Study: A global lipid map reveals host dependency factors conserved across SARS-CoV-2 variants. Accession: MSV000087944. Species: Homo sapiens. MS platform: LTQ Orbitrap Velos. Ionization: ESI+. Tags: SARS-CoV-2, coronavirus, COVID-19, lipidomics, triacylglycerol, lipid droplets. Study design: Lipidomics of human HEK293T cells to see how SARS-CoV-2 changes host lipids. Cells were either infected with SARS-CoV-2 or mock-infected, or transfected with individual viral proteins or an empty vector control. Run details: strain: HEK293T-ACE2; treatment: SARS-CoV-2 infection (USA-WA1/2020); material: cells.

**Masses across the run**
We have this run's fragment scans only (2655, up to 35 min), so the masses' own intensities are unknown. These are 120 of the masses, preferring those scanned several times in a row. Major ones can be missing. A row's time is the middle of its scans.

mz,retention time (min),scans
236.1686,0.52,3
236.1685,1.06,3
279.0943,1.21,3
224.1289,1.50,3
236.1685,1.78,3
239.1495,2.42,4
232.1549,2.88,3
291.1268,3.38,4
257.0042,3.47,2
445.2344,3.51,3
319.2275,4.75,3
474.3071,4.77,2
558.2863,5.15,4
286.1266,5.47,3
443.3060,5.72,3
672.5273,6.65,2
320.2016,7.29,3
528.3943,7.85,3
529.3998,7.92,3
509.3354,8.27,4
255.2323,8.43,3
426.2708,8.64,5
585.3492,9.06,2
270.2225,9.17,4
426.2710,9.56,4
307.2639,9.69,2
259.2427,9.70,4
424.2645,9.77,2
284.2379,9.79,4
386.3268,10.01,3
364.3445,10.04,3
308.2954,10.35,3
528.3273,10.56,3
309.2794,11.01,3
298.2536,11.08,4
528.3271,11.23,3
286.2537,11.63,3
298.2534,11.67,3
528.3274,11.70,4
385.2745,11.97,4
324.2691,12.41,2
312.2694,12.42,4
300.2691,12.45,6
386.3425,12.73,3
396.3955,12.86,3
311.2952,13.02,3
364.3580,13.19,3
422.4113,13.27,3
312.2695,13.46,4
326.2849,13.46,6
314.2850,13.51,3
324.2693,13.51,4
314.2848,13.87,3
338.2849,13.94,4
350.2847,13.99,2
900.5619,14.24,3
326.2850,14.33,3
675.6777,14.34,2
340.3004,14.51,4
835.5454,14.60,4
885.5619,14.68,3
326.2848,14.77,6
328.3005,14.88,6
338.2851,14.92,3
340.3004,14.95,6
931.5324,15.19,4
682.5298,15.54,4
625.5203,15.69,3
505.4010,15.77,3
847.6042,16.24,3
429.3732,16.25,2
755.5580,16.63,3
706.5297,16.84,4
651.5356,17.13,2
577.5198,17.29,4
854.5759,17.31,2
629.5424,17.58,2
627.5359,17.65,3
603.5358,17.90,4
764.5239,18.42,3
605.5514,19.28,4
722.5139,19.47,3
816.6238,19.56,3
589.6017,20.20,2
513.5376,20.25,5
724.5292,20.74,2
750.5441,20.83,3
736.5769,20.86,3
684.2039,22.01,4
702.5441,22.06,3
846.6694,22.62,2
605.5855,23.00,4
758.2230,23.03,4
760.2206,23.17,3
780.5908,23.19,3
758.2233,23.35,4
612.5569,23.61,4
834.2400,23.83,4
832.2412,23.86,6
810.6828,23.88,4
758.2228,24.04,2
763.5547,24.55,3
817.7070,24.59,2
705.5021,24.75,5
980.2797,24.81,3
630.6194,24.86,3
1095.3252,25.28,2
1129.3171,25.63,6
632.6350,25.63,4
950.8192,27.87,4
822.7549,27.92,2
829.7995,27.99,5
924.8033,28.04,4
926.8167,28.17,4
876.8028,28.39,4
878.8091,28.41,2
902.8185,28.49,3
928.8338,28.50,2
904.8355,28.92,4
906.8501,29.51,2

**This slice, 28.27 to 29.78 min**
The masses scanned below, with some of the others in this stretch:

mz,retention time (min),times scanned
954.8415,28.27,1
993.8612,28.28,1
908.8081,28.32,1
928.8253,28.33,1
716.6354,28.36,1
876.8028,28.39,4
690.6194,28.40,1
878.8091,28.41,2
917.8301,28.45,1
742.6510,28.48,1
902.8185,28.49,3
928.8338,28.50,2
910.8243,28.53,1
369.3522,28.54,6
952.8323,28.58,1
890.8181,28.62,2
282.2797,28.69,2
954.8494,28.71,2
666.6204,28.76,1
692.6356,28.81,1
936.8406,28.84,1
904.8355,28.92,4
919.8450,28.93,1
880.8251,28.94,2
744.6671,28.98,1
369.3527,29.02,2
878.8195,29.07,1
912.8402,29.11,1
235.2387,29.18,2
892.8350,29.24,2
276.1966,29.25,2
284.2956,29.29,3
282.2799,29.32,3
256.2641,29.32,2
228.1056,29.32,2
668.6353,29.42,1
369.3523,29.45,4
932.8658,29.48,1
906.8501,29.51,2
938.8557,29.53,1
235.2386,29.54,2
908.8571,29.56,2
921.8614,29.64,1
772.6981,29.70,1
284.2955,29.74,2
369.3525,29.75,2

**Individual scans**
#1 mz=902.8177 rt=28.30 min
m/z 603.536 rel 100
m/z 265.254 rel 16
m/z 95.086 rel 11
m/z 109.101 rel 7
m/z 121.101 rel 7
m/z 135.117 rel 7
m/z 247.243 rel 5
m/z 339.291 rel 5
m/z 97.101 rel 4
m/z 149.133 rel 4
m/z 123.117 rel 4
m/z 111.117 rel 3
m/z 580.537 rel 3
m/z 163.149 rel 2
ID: Level 3: TG 54:3 | C57H104O6 | [M+NH4]+.
Peak formulas, by exact mass:
  95.086: C7H11+
  97.101: C7H13+
  109.101: C8H13+
  121.101: C9H13+
  135.117: C10H15+
  247.243: C18H31+
  265.254: C18H33O+
  339.291: C21H39O3+
  603.536: C39H71O4+

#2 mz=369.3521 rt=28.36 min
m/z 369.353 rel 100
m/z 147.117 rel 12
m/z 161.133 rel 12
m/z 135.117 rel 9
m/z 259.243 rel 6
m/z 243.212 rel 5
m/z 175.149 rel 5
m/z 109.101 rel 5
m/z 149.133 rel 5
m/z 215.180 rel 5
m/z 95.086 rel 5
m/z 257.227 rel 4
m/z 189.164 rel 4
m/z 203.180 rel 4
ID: The ion is C27H45+. Class: Steroids and steroid derivatives.
Peak formulas, by exact mass:
  95.086: C7H11+
  109.101: C8H13+
  135.117: C10H15+
  147.117: C11H15+
  149.133: C11H17+
  161.133: C12H17+
  175.149: C13H19+
  189.164: C14H21+
  203.180: C15H23+
  215.180: C16H23+
  243.212: C18H27+
  257.227: C19H29+
  259.243: C19H31+
  369.353: C27H45+ (precursor)

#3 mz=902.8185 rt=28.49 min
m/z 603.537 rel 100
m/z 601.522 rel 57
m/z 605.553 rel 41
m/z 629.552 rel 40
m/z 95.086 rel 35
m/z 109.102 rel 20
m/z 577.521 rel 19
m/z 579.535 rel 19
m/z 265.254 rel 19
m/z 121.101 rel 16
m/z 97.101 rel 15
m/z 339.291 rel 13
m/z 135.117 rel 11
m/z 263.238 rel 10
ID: triacylglycerol; TG 54:3; C57H104O6; [M+NH4]+. Only the total of carbons and double bonds is known.
Peak formulas, by exact mass:
  95.086: C7H11+
  97.101: C7H13+
  109.102: C8H13+
  121.101: C9H13+
  135.117: C10H15+
  263.238: C18H31O+
  265.254: C18H33O+
  339.291: C21H39O3+
  577.521: C37H69O4+
  579.535: C37H71O4+
  601.522: C39H69O4+
  603.537: C39H71O4+
  605.553: C39H73O4+
  629.552: C41H73O4+

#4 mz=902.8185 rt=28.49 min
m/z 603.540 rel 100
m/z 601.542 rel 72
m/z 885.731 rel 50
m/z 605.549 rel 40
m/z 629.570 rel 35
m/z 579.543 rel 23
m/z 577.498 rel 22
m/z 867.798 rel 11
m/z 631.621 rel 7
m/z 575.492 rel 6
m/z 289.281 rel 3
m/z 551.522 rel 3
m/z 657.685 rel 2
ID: Lipid: TG 54:3 (C57H104O6, [M+NH4]+). Sum composition; the individual chains are not resolved.
Peak formulas, by exact mass:
  601.542: C36H73O6+

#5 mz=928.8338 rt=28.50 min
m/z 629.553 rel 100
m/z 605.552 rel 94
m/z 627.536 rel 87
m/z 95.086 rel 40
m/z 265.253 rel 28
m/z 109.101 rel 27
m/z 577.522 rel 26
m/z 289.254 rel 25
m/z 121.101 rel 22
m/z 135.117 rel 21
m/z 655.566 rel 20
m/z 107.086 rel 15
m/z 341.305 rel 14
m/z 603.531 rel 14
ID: [M+NH4]+ of TG 56:4, C59H106O6 (rule-based lipid annotation). Only the total of carbons and double bonds is known.
Peak formulas, by exact mass:
  95.086: C7H11+
  107.086: C8H11+
  109.101: C8H13+
  121.101: C9H13+
  135.117: C10H15+
  265.253: C18H33O+
  289.254: C20H33O+
  577.522: C37H69O4+
  605.552: C39H73O4+
  627.536: C41H71O4+
  629.553: C41H73O4+
  655.566: C43H75O4+

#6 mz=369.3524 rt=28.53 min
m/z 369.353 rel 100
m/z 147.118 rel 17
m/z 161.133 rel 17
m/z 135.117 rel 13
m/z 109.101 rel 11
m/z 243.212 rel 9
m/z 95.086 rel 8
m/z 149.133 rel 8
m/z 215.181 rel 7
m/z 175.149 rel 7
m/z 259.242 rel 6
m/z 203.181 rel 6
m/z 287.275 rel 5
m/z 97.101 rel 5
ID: The ion is C27H45+.
Peak formulas, by exact mass:
  95.086: C7H11+
  97.101: C7H13+
  109.101: C8H13+
  135.117: C10H15+
  147.118: C11H15+
  149.133: C11H17+
  161.133: C12H17+
  175.149: C13H19+
  203.181: C15H23+
  215.181: C16H23+
  243.212: C18H27+
  259.242: C19H31+
  287.275: C21H35+
  369.353: C27H45+ (precursor)

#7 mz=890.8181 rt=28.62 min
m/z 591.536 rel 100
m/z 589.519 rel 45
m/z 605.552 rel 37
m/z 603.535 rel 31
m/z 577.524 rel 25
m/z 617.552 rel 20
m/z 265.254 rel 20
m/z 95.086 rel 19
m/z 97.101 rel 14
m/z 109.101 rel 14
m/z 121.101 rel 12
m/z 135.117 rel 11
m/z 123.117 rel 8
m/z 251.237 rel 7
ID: triacylglycerol; TG 53:2; C56H104O6; [M+NH4]+.
Peak formulas, by exact mass:
  95.086: C7H11+
  97.101: C7H13+
  109.101: C8H13+
  121.101: C9H13+
  123.117: C9H15+
  135.117: C10H15+
  251.237: C17H31O+
  265.254: C18H33O+
  589.519: C38H69O4+
  591.536: C38H71O4+
  603.535: C39H71O4+
  605.552: C39H73O4+
  617.552: C40H73O4+

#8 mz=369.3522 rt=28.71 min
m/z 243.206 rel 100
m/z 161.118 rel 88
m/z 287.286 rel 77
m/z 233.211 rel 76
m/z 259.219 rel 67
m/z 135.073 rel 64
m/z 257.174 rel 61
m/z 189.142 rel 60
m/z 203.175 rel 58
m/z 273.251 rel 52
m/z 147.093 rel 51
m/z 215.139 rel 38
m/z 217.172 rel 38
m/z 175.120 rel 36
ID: The ion is C27H45+. A better scan would help confirm this. Much of the strong signal is not assigned to this ion.

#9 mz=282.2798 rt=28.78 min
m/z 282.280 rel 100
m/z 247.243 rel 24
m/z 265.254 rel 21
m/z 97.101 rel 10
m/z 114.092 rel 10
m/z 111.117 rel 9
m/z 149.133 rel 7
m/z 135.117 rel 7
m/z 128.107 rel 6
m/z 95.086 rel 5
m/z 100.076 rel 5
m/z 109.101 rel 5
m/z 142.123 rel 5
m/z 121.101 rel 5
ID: Lipid FA 18:1 amide (C18H35NO, [M+H]+), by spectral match.
Peak formulas, by exact mass:
  95.086: C7H11+
  97.101: C7H13+
  100.076: C5H10NO+
  109.101: C8H13+
  111.117: C8H15+
  114.092: C6H12NO+
  121.101: C9H13+
  128.107: C7H14NO+
  135.117: C10H15+
  142.123: C8H16NO+
  149.133: C11H17+
  247.243: C18H31+
  265.254: C18H33O+
  282.280: C18H36NO+ (precursor)

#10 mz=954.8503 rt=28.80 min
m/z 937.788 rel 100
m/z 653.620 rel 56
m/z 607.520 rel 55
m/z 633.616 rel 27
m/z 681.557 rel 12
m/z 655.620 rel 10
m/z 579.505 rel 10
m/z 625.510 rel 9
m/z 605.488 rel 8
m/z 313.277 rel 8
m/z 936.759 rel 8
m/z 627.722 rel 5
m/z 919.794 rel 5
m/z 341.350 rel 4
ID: Tentative composition C61H112NO6+.

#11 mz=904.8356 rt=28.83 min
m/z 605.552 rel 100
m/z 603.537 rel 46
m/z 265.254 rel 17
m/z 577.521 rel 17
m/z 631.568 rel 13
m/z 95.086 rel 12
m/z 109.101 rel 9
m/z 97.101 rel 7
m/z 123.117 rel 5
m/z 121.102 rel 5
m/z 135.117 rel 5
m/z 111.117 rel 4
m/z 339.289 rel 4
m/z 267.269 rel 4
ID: Lipid: TG 54:2 (C57H106O6, [M+NH4]+). Only the total of carbons and double bonds is known.
Peak formulas, by exact mass:
  95.086: C7H11+
  97.101: C7H13+
  109.101: C8H13+
  111.117: C8H15+
  121.102: C9H13+
  123.117: C9H15+
  135.117: C10H15+
  265.254: C18H33O+
  577.521: C37H69O4+
  603.537: C39H71O4+
  605.552: C39H73O4+
  631.568: C41H75O4+

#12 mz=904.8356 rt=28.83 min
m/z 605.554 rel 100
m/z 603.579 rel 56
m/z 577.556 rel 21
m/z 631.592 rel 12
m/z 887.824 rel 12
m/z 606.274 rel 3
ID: The ion is C57H110NO6+.

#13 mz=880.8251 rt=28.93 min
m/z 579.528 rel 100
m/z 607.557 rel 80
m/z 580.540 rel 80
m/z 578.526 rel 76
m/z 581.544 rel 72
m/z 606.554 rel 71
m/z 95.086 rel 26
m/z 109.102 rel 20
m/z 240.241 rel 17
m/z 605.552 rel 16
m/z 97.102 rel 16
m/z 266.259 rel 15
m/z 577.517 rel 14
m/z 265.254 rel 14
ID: The ion is C55H108NO6+. The selected precursor is its M+2 isotope peak.

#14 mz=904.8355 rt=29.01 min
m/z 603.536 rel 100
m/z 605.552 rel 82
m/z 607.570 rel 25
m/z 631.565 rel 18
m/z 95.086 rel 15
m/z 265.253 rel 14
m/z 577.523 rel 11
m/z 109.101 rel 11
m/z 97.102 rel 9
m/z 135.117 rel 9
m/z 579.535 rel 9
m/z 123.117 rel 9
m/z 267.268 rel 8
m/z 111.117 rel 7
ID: triacylglycerol; TG 54:2; C57H106O6; [M+NH4]+. Sum composition; the individual chains are not resolved.
Peak formulas, by exact mass:
  95.086: C7H11+
  97.102: C7H13+
  109.101: C8H13+
  111.117: C8H15+
  123.117: C9H15+
  135.117: C10H15+
  265.253: C18H33O+
  267.268: C18H35O+
  579.535: C37H71O4+
  603.536: C39H71O4+
  605.552: C39H73O4+
  607.570: C39H75O4+

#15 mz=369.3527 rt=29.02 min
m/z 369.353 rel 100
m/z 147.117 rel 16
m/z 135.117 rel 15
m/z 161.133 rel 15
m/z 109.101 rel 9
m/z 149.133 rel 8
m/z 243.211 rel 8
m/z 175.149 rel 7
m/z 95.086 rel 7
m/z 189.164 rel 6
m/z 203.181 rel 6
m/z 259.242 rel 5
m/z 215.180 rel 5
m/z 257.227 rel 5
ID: The ion is C27H45+. Class: Steroids and steroid derivatives.
Peak formulas, by exact mass:
  95.086: C7H11+
  109.101: C8H13+
  135.117: C10H15+
  147.117: C11H15+
  149.133: C11H17+
  161.133: C12H17+
  175.149: C13H19+
  189.164: C14H21+
  203.181: C15H23+
  215.180: C16H23+
  243.211: C18H27+
  257.227: C19H29+
  259.242: C19H31+
  369.353: C27H45+ (precursor)

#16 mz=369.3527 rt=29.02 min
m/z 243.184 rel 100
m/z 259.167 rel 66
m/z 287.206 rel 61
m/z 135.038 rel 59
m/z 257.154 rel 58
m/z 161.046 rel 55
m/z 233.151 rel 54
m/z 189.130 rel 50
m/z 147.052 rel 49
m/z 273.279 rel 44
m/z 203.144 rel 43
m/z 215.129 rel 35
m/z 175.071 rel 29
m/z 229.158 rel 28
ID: The ion is C27H45+. A better scan would help confirm this. Much of the strong signal is not assigned to this ion.

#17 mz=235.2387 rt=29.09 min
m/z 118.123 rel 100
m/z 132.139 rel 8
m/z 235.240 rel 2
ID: Tentative composition C12H31N2O2+.
Peak formulas, by exact mass:
  118.123: C6H16NO+
  132.139: C7H18NO+
  235.240: C12H31N2O2+ (precursor)

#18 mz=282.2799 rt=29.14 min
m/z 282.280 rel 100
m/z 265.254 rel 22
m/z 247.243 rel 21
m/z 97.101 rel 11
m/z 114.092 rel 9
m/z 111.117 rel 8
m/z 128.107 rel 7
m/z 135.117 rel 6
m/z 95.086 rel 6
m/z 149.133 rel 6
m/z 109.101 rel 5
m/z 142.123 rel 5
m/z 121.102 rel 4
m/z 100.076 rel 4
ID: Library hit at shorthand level: FA 18:1 amide | C18H35NO | [M+H]+. Class: fatty acid amide.
Peak formulas, by exact mass:
  95.086: C7H11+
  97.101: C7H13+
  100.076: C5H10NO+
  109.101: C8H13+
  111.117: C8H15+
  114.092: C6H12NO+
  121.102: C9H13+
  128.107: C7H14NO+
  135.117: C10H15+
  142.123: C8H16NO+
  149.133: C11H17+
  247.243: C18H31+
  265.254: C18H33O+
  282.280: C18H36NO+ (precursor)

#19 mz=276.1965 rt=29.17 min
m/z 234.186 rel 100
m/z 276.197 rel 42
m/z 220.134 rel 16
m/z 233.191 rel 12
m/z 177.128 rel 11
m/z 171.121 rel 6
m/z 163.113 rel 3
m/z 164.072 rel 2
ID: The ion is C17H26NO2+.
Peak formulas, by exact mass:
  177.128: C12H17O+
  220.134: C13H18NO2+
  233.191: C16H25O+
  234.186: C15H24NO+
  276.197: C17H26NO2+ (precursor)

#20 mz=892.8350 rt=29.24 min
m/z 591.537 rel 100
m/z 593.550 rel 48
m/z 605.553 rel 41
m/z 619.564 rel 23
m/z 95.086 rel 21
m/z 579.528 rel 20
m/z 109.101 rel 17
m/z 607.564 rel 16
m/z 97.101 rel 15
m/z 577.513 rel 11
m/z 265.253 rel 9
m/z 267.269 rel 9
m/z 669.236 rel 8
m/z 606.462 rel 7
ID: triacylglycerol; TG 53:1; C56H106O6; [M+NH4]+.
Peak formulas, by exact mass:
  95.086: C7H11+
  97.101: C7H13+
  109.101: C8H13+
  265.253: C18H33O+
  267.269: C18H35O+
  591.537: C38H71O4+
  593.550: C38H73O4+
  605.553: C39H73O4+

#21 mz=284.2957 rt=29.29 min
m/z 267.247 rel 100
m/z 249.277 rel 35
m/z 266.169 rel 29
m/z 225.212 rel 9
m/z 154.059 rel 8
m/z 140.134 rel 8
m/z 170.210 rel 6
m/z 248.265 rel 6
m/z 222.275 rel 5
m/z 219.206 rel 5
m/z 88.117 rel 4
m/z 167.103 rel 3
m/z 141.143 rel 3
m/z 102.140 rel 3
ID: Tentative composition C18H38NO+. Much of the strong signal is not assigned to this ion.

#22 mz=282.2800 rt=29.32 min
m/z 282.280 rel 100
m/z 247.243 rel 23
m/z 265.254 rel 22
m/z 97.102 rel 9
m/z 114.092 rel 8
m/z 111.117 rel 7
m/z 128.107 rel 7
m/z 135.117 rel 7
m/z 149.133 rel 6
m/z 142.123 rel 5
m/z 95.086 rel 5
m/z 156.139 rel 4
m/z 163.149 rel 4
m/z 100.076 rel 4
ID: C18H35NO, seen as [M+H]+: FA 18:1 amide.
Peak formulas, by exact mass:
  95.086: C7H11+
  97.102: C7H13+
  100.076: C5H10NO+
  111.117: C8H15+
  114.092: C6H12NO+
  128.107: C7H14NO+
  135.117: C10H15+
  142.123: C8H16NO+
  149.133: C11H17+
  156.139: C9H18NO+
  247.243: C18H31+
  265.254: C18H33O+
  282.280: C18H36NO+ (precursor)

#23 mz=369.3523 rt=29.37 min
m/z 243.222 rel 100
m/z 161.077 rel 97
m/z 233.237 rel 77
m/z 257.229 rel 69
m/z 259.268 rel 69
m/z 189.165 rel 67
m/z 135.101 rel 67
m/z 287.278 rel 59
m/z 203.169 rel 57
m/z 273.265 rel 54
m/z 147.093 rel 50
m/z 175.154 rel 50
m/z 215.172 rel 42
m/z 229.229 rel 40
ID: The ion is C27H45+. A better scan would help confirm this. Much of the strong signal is not assigned to this ion.

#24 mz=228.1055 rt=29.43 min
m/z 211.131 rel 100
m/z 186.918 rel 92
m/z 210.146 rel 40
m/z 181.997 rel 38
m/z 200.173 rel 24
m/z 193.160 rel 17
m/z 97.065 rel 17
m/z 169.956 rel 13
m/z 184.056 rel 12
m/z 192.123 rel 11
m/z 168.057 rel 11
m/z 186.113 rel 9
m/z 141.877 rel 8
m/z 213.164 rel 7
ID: Low-mass fragments fit 97.065 C6H9O+.

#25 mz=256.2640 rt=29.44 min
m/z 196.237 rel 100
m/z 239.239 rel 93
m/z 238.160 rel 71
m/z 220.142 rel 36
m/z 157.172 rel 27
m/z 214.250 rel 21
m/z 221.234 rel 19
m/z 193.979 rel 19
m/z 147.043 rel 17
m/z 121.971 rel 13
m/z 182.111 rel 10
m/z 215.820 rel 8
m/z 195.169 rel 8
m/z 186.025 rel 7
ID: Tentative composition C16H34NO+. Much of the strong signal is not assigned to this ion.

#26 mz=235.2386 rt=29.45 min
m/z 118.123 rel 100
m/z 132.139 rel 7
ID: Tentative composition C12H31N2O2+.
Peak formulas, by exact mass:
  118.123: C6H16NO+
  132.139: C7H18NO+

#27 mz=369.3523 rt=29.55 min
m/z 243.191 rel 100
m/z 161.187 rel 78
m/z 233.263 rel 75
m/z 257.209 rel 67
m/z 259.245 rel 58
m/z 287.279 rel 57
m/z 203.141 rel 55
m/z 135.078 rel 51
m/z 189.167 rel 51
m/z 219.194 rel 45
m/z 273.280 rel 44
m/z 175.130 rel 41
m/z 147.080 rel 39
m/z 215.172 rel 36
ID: The ion is C27H45+. A better scan would help confirm this. Much of the strong signal is not assigned to this ion.

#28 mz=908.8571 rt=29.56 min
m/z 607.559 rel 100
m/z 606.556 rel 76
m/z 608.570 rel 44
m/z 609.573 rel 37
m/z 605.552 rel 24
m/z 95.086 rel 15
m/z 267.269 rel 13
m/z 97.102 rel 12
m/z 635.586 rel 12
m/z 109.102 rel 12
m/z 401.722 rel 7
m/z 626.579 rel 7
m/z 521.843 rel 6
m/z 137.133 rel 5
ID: Tentative composition C57H112NO6+. The selected precursor is its M+2 isotope peak.

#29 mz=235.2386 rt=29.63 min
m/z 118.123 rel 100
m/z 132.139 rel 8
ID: Tentative composition C12H31N2O2+.
Peak formulas, by exact mass:
  118.123: C6H16NO+
  132.139: C7H18NO+

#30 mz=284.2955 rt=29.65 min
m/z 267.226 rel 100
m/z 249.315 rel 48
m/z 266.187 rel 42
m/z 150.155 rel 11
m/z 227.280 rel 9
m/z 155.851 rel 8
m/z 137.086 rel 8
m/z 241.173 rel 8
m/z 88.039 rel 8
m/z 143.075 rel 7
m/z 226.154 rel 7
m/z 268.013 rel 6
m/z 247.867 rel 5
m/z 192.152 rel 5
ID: Tentative composition C18H38NO+. Much of the strong signal is not assigned to this ion.

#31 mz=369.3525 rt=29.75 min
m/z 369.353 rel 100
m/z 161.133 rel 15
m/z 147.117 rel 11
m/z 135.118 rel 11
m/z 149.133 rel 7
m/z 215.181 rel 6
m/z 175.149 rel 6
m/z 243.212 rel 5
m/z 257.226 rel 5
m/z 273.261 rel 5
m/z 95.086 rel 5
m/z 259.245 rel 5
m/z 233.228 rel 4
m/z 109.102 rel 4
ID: [M+H-H2O]+ of C27H46O; best candidate, uncertain: Cholesterol, CC(C)CCCC(C)C1CCC2C3CC=C4CC(O)CCC4(C)C3CCC12C. Class: Steroids and steroid derivatives.
Peak formulas, by exact mass:
  95.086: C7H11+
  109.102: C8H13+
  135.118: C10H15+
  147.117: C11H15+
  149.133: C11H17+
  161.133: C12H17+
  175.149: C13H19+
  233.228: C17H29+
  243.212: C18H27+
  257.226: C19H29+
  369.353: C27H45+ (precursor)
Structure candidates for C27H46O [M+H-H2O]+, most likely first:
  Cholesterol, CC(C)CCCC(C)C1CCC2C3CC=C4CC(O)CCC4(C)C3CCC12C (59%)
  not listed (41%)

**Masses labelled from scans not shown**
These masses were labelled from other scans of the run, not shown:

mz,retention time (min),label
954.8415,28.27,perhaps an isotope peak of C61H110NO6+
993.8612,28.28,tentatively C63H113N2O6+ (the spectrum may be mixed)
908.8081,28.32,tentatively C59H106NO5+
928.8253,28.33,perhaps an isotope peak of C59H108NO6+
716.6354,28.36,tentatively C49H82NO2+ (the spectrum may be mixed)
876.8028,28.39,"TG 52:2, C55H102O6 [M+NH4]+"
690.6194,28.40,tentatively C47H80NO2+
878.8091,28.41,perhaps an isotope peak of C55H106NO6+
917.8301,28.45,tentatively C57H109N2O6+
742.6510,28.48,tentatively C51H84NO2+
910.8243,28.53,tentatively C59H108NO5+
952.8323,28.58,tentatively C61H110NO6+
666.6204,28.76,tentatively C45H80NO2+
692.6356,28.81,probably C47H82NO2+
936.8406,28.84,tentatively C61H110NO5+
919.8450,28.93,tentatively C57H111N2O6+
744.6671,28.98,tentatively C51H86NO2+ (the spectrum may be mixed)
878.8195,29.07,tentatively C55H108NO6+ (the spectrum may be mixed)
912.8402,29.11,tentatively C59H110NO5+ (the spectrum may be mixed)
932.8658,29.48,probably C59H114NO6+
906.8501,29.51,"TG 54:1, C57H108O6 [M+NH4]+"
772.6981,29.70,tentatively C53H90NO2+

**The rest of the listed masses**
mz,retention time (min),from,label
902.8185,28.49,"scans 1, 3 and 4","TG 54:3, C57H104O6 [M+NH4]+"
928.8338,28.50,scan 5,"TG 56:4, C59H106O6 [M+NH4]+"
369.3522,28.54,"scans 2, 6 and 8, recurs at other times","C27H45+ (perhaps background, or a peak's tail)"
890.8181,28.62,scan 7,"TG 53:2, C56H104O6 [M+NH4]+"
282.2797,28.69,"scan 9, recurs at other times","putatively FA 18:1 amide, C18H35NO [M+H]+, usually a lab contaminant (perhaps background, or a peak's tail)"
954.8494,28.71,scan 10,tentatively C61H112NO6+
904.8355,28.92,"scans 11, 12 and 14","TG 54:2, C57H106O6 [M+NH4]+"
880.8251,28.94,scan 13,perhaps an isotope peak of C55H108NO6+
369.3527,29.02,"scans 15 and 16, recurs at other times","C27H45+ (perhaps background, or a peak's tail)"
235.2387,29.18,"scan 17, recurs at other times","tentatively C12H31N2O2+ (perhaps background, or a peak's tail)"
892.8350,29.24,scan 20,"TG 53:1, C56H106O6 [M+NH4]+"
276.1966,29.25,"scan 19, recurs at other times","C17H26NO2+ (perhaps background, or a peak's tail)"
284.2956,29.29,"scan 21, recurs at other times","tentatively C18H38NO+ (the spectrum may be mixed) (perhaps background, or a peak's tail)"
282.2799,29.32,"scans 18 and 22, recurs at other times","putatively FA 18:1 amide, C18H35NO [M+H]+, usually a lab contaminant (perhaps background, or a peak's tail)"
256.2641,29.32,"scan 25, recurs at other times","tentatively C16H34NO+ (the spectrum may be mixed) (perhaps background, or a peak's tail)"
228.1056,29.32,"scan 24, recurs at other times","unknown (perhaps background, or a peak's tail)"
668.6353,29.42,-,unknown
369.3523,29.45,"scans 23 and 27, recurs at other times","probably C27H45+ (the spectrum may be mixed) (perhaps background, or a peak's tail)"
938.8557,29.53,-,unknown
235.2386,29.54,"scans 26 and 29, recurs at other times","tentatively C12H31N2O2+ (perhaps background, or a peak's tail)"
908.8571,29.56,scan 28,perhaps an isotope peak of C57H112NO6+
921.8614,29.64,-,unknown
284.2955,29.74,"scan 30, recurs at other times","tentatively C18H38NO+ (the spectrum may be mixed) (perhaps background, or a peak's tail)"
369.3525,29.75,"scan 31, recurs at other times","tentatively Cholesterol, C27H46O [M+H-H2O]+ (perhaps background, or a peak's tail)"